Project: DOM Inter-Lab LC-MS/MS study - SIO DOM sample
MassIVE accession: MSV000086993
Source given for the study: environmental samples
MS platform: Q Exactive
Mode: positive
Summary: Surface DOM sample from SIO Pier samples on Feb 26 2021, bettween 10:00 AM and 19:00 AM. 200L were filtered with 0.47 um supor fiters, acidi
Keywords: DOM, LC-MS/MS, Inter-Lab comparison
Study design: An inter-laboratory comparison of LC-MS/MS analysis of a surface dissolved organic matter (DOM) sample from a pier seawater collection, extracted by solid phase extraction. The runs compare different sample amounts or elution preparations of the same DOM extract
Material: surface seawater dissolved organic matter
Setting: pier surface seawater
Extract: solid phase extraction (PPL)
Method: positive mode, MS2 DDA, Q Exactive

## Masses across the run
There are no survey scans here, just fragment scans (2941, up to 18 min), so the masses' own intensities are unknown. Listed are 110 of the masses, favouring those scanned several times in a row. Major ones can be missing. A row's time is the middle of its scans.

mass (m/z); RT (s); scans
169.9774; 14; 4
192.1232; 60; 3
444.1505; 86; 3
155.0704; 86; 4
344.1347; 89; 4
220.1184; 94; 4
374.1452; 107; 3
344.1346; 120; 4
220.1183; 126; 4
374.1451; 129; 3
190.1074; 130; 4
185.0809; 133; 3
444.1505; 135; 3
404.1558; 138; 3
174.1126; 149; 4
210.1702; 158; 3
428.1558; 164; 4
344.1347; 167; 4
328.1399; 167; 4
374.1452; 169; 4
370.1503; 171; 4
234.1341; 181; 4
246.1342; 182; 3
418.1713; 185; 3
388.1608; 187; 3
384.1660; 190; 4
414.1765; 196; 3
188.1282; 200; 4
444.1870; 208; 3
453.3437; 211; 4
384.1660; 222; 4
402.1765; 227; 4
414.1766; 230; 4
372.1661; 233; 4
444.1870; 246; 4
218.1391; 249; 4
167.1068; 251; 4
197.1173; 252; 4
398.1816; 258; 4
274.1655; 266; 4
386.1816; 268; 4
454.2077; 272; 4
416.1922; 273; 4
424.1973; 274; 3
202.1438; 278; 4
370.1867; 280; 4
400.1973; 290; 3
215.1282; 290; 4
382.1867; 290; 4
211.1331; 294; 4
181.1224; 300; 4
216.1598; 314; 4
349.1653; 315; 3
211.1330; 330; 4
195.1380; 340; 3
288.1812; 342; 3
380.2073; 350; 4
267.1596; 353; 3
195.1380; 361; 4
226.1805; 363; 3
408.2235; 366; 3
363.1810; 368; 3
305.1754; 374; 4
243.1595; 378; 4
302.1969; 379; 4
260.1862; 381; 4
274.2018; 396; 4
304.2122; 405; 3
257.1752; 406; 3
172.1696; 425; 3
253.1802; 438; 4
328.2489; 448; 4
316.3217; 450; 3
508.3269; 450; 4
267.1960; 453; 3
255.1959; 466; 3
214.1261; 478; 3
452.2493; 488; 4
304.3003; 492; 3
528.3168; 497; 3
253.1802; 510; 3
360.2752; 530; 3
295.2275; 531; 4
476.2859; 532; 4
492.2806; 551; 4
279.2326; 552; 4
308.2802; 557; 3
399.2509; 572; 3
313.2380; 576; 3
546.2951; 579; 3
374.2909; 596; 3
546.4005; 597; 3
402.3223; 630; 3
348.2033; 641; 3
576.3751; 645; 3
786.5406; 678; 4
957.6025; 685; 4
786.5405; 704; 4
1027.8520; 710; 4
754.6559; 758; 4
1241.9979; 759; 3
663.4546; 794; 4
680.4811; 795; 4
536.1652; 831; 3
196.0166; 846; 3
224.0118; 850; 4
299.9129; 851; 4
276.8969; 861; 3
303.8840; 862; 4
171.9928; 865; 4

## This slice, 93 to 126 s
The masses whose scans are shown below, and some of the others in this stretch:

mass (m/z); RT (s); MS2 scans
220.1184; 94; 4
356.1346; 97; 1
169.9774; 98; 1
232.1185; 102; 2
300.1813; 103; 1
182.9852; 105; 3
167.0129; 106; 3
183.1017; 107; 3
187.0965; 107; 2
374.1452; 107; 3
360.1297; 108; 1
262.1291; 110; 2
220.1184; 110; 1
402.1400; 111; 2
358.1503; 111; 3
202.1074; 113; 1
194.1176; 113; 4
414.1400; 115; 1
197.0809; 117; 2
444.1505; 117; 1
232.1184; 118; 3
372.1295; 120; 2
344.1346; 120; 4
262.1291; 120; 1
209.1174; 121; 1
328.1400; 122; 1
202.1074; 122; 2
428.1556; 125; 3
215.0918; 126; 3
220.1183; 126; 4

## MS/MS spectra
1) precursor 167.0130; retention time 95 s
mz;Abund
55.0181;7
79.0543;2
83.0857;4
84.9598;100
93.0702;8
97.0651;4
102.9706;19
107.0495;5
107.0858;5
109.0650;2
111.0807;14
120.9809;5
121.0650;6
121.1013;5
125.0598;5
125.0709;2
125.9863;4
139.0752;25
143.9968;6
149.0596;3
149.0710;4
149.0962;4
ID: Reads as calcium adduct ion (CaC5H7N2O2+). A better scan would help confirm this.

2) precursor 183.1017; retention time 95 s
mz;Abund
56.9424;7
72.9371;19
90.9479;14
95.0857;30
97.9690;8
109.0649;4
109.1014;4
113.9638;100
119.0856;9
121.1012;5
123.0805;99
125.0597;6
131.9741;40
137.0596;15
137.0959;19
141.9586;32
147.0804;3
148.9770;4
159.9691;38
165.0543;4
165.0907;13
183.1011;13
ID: C10H15O3+; most likely C10H14O3 as [M+H]+. No structure assigned. Some main peaks are unassigned, so the spectrum may be mixed.

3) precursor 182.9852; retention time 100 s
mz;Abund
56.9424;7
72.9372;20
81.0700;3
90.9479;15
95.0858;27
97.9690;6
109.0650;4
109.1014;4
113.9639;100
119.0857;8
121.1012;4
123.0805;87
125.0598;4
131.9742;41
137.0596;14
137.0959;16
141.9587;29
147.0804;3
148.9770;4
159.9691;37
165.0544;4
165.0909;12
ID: Likely inorganic or metal-containing ion. A better scan would help confirm this.

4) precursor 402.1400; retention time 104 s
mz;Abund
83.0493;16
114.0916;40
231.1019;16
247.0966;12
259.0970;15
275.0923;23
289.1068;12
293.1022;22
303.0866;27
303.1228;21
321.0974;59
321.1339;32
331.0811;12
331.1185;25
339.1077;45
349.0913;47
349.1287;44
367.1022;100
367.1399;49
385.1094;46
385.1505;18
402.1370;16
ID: Composition C17H24NO10+; not identified further.
Annotated peaks:
  83.0493: C5H7O+
  231.1019: C14H15O3+
  247.0966: C14H15O4+
  259.0970: C15H15O4+
  275.0923: C15H15O5+
  289.1068: C16H17O5+
  293.1022: C15H17O6+
  303.0866: C16H15O6+
  321.0974: C16H17O7+
  331.0811: C17H15O7+
  339.1077: C16H19O8+
  349.0913: C17H17O8+
  367.1022: C17H19O9+
  402.1370: C17H24NO10+ precursor

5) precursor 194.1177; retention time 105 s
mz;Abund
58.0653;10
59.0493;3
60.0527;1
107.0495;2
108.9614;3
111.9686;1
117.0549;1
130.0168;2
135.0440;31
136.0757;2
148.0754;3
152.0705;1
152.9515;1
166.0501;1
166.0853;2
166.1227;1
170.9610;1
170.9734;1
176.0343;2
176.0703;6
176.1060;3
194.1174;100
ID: C11H16NO2+; most likely C11H15NO2 as [M+H]+. No structure assigned. A better scan would help confirm this.
Annotated peaks:
  58.0653: C3H8N+
  59.0493: C3H7O+
  107.0495: C7H7O+
  135.0440: C8H7O2+
  136.0757: C8H10NO+
  148.0754: C9H10NO+
  152.0705: C8H10NO2+
  194.1174: C11H16NO2+ precursor

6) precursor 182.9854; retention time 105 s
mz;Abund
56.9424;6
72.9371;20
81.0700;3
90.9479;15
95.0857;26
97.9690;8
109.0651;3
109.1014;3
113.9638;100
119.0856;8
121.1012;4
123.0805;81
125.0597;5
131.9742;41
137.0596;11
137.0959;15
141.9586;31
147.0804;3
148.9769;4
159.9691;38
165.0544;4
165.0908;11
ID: Likely inorganic or metal-containing ion.

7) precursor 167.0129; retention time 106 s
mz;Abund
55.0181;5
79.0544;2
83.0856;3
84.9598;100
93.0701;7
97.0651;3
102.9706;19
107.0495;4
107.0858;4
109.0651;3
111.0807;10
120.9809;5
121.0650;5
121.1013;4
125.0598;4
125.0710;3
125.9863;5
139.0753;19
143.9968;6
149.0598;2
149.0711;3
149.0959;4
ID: Reads as calcium adduct ion (CaC5H7N2O2+). A better scan would help confirm this.

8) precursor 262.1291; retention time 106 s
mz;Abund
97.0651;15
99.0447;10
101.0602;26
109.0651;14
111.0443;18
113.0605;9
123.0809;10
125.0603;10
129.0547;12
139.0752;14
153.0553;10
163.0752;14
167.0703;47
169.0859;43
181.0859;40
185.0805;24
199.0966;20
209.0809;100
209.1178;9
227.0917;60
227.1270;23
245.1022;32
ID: C11H20NO6+; most likely C11H16O6 as [M+NH4]+. No structure assigned.
Annotated peaks:
  97.0651: C6H9O+
  99.0447: C5H7O2+
  101.0602: C5H9O2+
  109.0651: C7H9O+
  111.0443: C6H7O2+
  113.0605: C6H9O2+
  125.0603: C7H9O2+
  129.0547: C6H9O3+
  139.0752: C8H11O2+
  153.0553: C8H9O3+
  163.0752: C10H11O2+
  167.0703: C9H11O3+
  169.0859: C9H13O3+
  181.0859: C10H13O3+
  185.0805: C9H13O4+
  199.0966: C10H15O4+
  209.0809: C11H13O4+
  227.0917: C11H15O5+
  245.1022: C11H17O6+

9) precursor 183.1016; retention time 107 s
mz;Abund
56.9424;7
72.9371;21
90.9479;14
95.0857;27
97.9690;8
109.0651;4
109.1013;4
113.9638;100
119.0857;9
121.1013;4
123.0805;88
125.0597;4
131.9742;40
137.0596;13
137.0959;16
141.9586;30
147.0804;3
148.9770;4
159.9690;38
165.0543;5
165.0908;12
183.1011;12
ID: C10H15O3+; most likely C10H14O3 as [M+H]+. No structure assigned. Some main peaks are unassigned, so the spectrum may be mixed.

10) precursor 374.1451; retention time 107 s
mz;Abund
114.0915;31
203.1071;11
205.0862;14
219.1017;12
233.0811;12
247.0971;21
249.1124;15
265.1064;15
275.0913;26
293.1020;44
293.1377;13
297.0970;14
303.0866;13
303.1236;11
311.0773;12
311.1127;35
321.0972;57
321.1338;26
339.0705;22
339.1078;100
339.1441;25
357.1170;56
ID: Composition C16H24NO9+; not identified further.
Annotated peaks:
  203.1071: C13H15O2+
  205.0862: C12H13O3+
  219.1017: C13H15O3+
  233.0811: C13H13O4+
  247.0971: C14H15O4+
  249.1124: C14H17O4+
  265.1064: C14H17O5+
  275.0913: C15H15O5+
  293.1020: C15H17O6+
  297.0970: C14H17O7+
  303.0866: C16H15O6+
  311.0773: C14H15O8+
  311.1127: C15H19O7+
  321.0972: C16H17O7+
  339.1078: C16H19O8+
  357.1170: C16H21O9+

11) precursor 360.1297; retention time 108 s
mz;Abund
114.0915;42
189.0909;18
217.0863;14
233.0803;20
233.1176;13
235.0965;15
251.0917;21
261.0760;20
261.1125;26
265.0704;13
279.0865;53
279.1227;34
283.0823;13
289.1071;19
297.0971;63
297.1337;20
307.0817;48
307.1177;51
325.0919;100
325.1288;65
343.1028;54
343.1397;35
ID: Composition C15H22NO9+; not identified further.
Annotated peaks:
  189.0909: C12H13O2+
  217.0863: C13H13O3+
  233.0803: C13H13O4+
  233.1176: C14H17O3+
  235.0965: C13H15O4+
  251.0917: C13H15O5+
  261.0760: C14H13O5+
  265.0704: C13H13O6+
  279.0865: C14H15O6+
  283.0823: C13H15O7+
  297.0971: C14H17O7+
  307.0817: C15H15O7+
  325.0919: C15H17O8+
  343.1028: C15H19O9+

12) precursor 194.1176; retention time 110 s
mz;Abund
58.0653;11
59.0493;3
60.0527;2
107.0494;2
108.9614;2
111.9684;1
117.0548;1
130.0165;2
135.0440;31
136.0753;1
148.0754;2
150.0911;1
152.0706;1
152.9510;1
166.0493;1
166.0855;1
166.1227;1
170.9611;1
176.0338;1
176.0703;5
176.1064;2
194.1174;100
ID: Tentatively (4-carboxyphenyl)methyl-trimethylazanium, C[N+](C)(C)Cc1ccc(C(=O)O)cc1 or a related isomer (C11H16NO2, [M]+).
Candidates for C11H16NO2 [M]+, with the chance of each:
  (4-carboxyphenyl)methyl-trimethylazanium, C[N+](C)(C)Cc1ccc(C(=O)O)cc1 (0.33)
  (3-carboxyphenyl)methyl-trimethylazanium, C[N+](C)(C)Cc1cccc(C(=O)O)c1 (0.06)
  other (0.61)
Annotated peaks:
  58.0653: C3H8N+
  59.0493: C3H7O+
  107.0494: C7H7O+
  135.0440: C8H7O2+
  136.0753: C8H10NO+
  148.0754: C9H10NO+
  176.1064: C11H14NO+
  194.1174: C11H16NO2+ precursor

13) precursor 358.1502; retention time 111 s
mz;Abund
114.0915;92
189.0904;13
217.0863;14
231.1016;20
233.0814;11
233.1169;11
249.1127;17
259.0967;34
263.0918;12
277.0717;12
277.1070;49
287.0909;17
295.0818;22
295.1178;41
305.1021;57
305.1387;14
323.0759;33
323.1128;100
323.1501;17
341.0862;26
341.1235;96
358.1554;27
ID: Composition C16H24NO8+; not identified further.
Annotated peaks:
  189.0904: C12H13O2+
  217.0863: C13H13O3+
  231.1016: C14H15O3+
  233.0814: C13H13O4+
  233.1169: C14H17O3+
  249.1127: C14H17O4+
  259.0967: C15H15O4+
  263.0918: C14H15O5+
  277.0717: C14H13O6+
  277.1070: C15H17O5+
  287.0909: C16H15O5+
  295.0818: C14H15O7+
  295.1178: C15H19O6+
  305.1021: C16H17O6+
  323.1128: C16H19O7+
  341.1235: C16H21O8+

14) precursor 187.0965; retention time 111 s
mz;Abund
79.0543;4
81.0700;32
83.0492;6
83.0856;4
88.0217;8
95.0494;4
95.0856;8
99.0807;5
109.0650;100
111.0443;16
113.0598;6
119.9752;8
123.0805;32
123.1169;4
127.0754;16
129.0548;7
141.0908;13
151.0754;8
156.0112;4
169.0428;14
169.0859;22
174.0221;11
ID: Composition C9H15O4+; not identified further.
Annotated peaks:
  81.0700: C6H9+
  83.0492: C5H7O+
  95.0856: C7H11+
  99.0807: C6H11O+
  109.0650: C7H9O+
  111.0443: C6H7O2+
  113.0598: C6H9O2+
  127.0754: C7H11O2+
  129.0548: C6H9O3+
  141.0908: C8H13O2+
  151.0754: C9H11O2+
  169.0859: C9H13O3+

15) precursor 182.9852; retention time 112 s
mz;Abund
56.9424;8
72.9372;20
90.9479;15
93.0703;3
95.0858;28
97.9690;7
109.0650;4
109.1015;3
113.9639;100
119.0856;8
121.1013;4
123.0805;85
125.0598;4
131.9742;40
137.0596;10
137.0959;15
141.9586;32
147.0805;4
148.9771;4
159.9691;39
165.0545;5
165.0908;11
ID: Likely inorganic or metal-containing ion.

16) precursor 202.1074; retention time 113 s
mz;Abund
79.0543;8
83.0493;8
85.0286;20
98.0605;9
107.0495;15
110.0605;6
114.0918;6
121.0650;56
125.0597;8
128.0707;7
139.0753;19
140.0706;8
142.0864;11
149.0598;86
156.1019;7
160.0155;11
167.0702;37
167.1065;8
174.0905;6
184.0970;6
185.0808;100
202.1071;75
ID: Composition C9H16NO4+; not identified further.
Annotated peaks:
  79.0543: C6H7+
  83.0493: C5H7O+
  85.0286: C4H5O2+
  98.0605: C5H8NO+
  107.0495: C7H7O+
  110.0605: C6H8NO+
  114.0918: C6H12NO+
  121.0650: C8H9O+
  125.0597: C7H9O2+
  128.0707: C6H10NO2+
  139.0753: C8H11O2+
  140.0706: C7H10NO2+
  142.0864: C7H12NO2+
  149.0598: C9H9O2+
  156.1019: C8H14NO2+
  167.0702: C9H11O3+
  184.0970: C9H14NO3+
  185.0808: C9H13O4+
  202.1071: C9H16NO4+ precursor

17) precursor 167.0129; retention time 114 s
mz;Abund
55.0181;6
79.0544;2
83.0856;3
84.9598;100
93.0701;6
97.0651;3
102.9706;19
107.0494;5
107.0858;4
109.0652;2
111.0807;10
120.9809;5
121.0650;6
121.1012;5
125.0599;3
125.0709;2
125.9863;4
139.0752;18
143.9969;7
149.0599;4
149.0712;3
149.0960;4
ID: Reads as calcium adduct ion (CaC5H7N2O2+). A better scan would help confirm this.

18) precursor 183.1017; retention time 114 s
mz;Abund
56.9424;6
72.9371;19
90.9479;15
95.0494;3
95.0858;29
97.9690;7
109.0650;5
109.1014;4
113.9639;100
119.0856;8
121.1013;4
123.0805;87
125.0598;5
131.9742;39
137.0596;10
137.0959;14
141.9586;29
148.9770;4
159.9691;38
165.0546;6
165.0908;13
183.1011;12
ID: C10H15O3+; most likely C10H14O3 as [M+H]+. No structure assigned. Some main peaks are unassigned, so the spectrum may be mixed.

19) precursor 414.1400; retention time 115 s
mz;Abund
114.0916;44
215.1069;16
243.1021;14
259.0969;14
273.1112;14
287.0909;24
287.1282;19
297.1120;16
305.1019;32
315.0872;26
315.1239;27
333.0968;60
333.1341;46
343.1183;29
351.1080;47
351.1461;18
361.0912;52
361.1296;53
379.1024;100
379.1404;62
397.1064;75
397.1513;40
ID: Composition C18H24NO10+; not identified further.
Annotated peaks:
  215.1069: C14H15O2+
  243.1021: C15H15O3+
  259.0969: C15H15O4+
  287.0909: C16H15O5+
  287.1282: C17H19O4+
  305.1019: C16H17O6+
  315.0872: C17H15O6+
  333.0968: C17H17O7+
  351.1080: C17H19O8+
  361.0912: C18H17O8+
  379.1024: C18H19O9+

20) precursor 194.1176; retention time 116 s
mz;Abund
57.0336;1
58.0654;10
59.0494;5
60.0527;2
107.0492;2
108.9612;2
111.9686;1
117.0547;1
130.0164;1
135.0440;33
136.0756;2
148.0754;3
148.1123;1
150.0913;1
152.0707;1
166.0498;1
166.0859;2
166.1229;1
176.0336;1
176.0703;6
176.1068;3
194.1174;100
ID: Tentatively (4-carboxyphenyl)methyl-trimethylazanium, C[N+](C)(C)Cc1ccc(C(=O)O)cc1 or a related isomer (C11H16NO2, [M]+).
Candidates for C11H16NO2 [M]+, with the chance of each:
  (4-carboxyphenyl)methyl-trimethylazanium, C[N+](C)(C)Cc1ccc(C(=O)O)cc1 (0.32)
  (3-carboxyphenyl)methyl-trimethylazanium, C[N+](C)(C)Cc1cccc(C(=O)O)c1 (0.06)
  other (0.62)
Annotated peaks:
  58.0654: C3H8N+
  59.0494: C3H7O+
  107.0492: C7H7O+
  135.0440: C8H7O2+
  136.0756: C8H10NO+
  148.0754: C9H10NO+
  166.0859: C9H12NO2+
  176.1068: C11H14NO+
  194.1174: C11H16NO2+ precursor

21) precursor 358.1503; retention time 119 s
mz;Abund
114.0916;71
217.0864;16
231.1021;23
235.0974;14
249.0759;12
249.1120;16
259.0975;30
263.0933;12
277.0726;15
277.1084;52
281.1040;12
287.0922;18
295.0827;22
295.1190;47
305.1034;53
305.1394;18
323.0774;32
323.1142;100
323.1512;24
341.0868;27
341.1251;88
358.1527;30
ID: Composition C16H24NO8+; not identified further.
Annotated peaks:
  217.0864: C13H13O3+
  231.1021: C14H15O3+
  235.0974: C13H15O4+
  249.0759: C13H13O5+
  249.1120: C14H17O4+
  259.0975: C15H15O4+
  277.1084: C15H17O5+
  287.0922: C16H15O5+
  295.1190: C15H19O6+
  305.1034: C16H17O6+
  358.1527: C16H24NO8+ precursor

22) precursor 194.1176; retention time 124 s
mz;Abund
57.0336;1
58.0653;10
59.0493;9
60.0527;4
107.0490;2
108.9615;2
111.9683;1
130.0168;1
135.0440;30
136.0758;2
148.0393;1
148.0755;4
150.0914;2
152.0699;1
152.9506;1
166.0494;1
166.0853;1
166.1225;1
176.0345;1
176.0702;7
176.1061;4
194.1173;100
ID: C11H16NO2+; most likely C11H15NO2 as [M+H]+. No structure assigned. A better scan would help confirm this.
Annotated peaks:
  58.0653: C3H8N+
  59.0493: C3H7O+
  107.0490: C7H7O+
  135.0440: C8H7O2+
  136.0758: C8H10NO+
  148.0755: C9H10NO+
  150.0914: C9H12NO+
  194.1173: C11H16NO2+ precursor

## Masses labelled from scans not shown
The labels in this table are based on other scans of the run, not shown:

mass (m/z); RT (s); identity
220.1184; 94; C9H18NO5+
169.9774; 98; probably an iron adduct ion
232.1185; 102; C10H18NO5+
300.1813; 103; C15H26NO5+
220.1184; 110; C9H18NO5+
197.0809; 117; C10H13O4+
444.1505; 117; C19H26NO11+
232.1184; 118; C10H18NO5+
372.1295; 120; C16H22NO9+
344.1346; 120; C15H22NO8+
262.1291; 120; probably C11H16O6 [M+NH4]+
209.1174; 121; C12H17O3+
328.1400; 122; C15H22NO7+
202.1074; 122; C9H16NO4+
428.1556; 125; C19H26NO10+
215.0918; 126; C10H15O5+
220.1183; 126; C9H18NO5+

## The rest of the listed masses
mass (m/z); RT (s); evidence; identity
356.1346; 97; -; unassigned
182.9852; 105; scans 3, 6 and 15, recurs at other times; probably an inorganic or metal-containing ion (perhaps background, or a peak's tail)
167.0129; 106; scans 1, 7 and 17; probably a calcium adduct ion
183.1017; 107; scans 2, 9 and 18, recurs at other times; probably C10H14O3 [M+H]+ (the spectrum may be mixed) (perhaps background, or a peak's tail)
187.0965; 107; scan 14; C9H15O4+
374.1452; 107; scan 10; C16H24NO9+
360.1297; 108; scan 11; C15H22NO9+
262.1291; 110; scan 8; probably C11H16O6 [M+NH4]+
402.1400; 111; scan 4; C17H24NO10+
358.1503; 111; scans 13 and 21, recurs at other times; C16H24NO8+ (perhaps background, or a peak's tail)
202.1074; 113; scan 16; C9H16NO4+
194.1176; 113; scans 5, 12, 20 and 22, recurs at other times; tentatively (4-carboxyphenyl)methyl-trimethylazanium or an isomer, C11H16NO2 [M]+, usually a lab contaminant (perhaps background, or a peak's tail)
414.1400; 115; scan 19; C18H24NO10+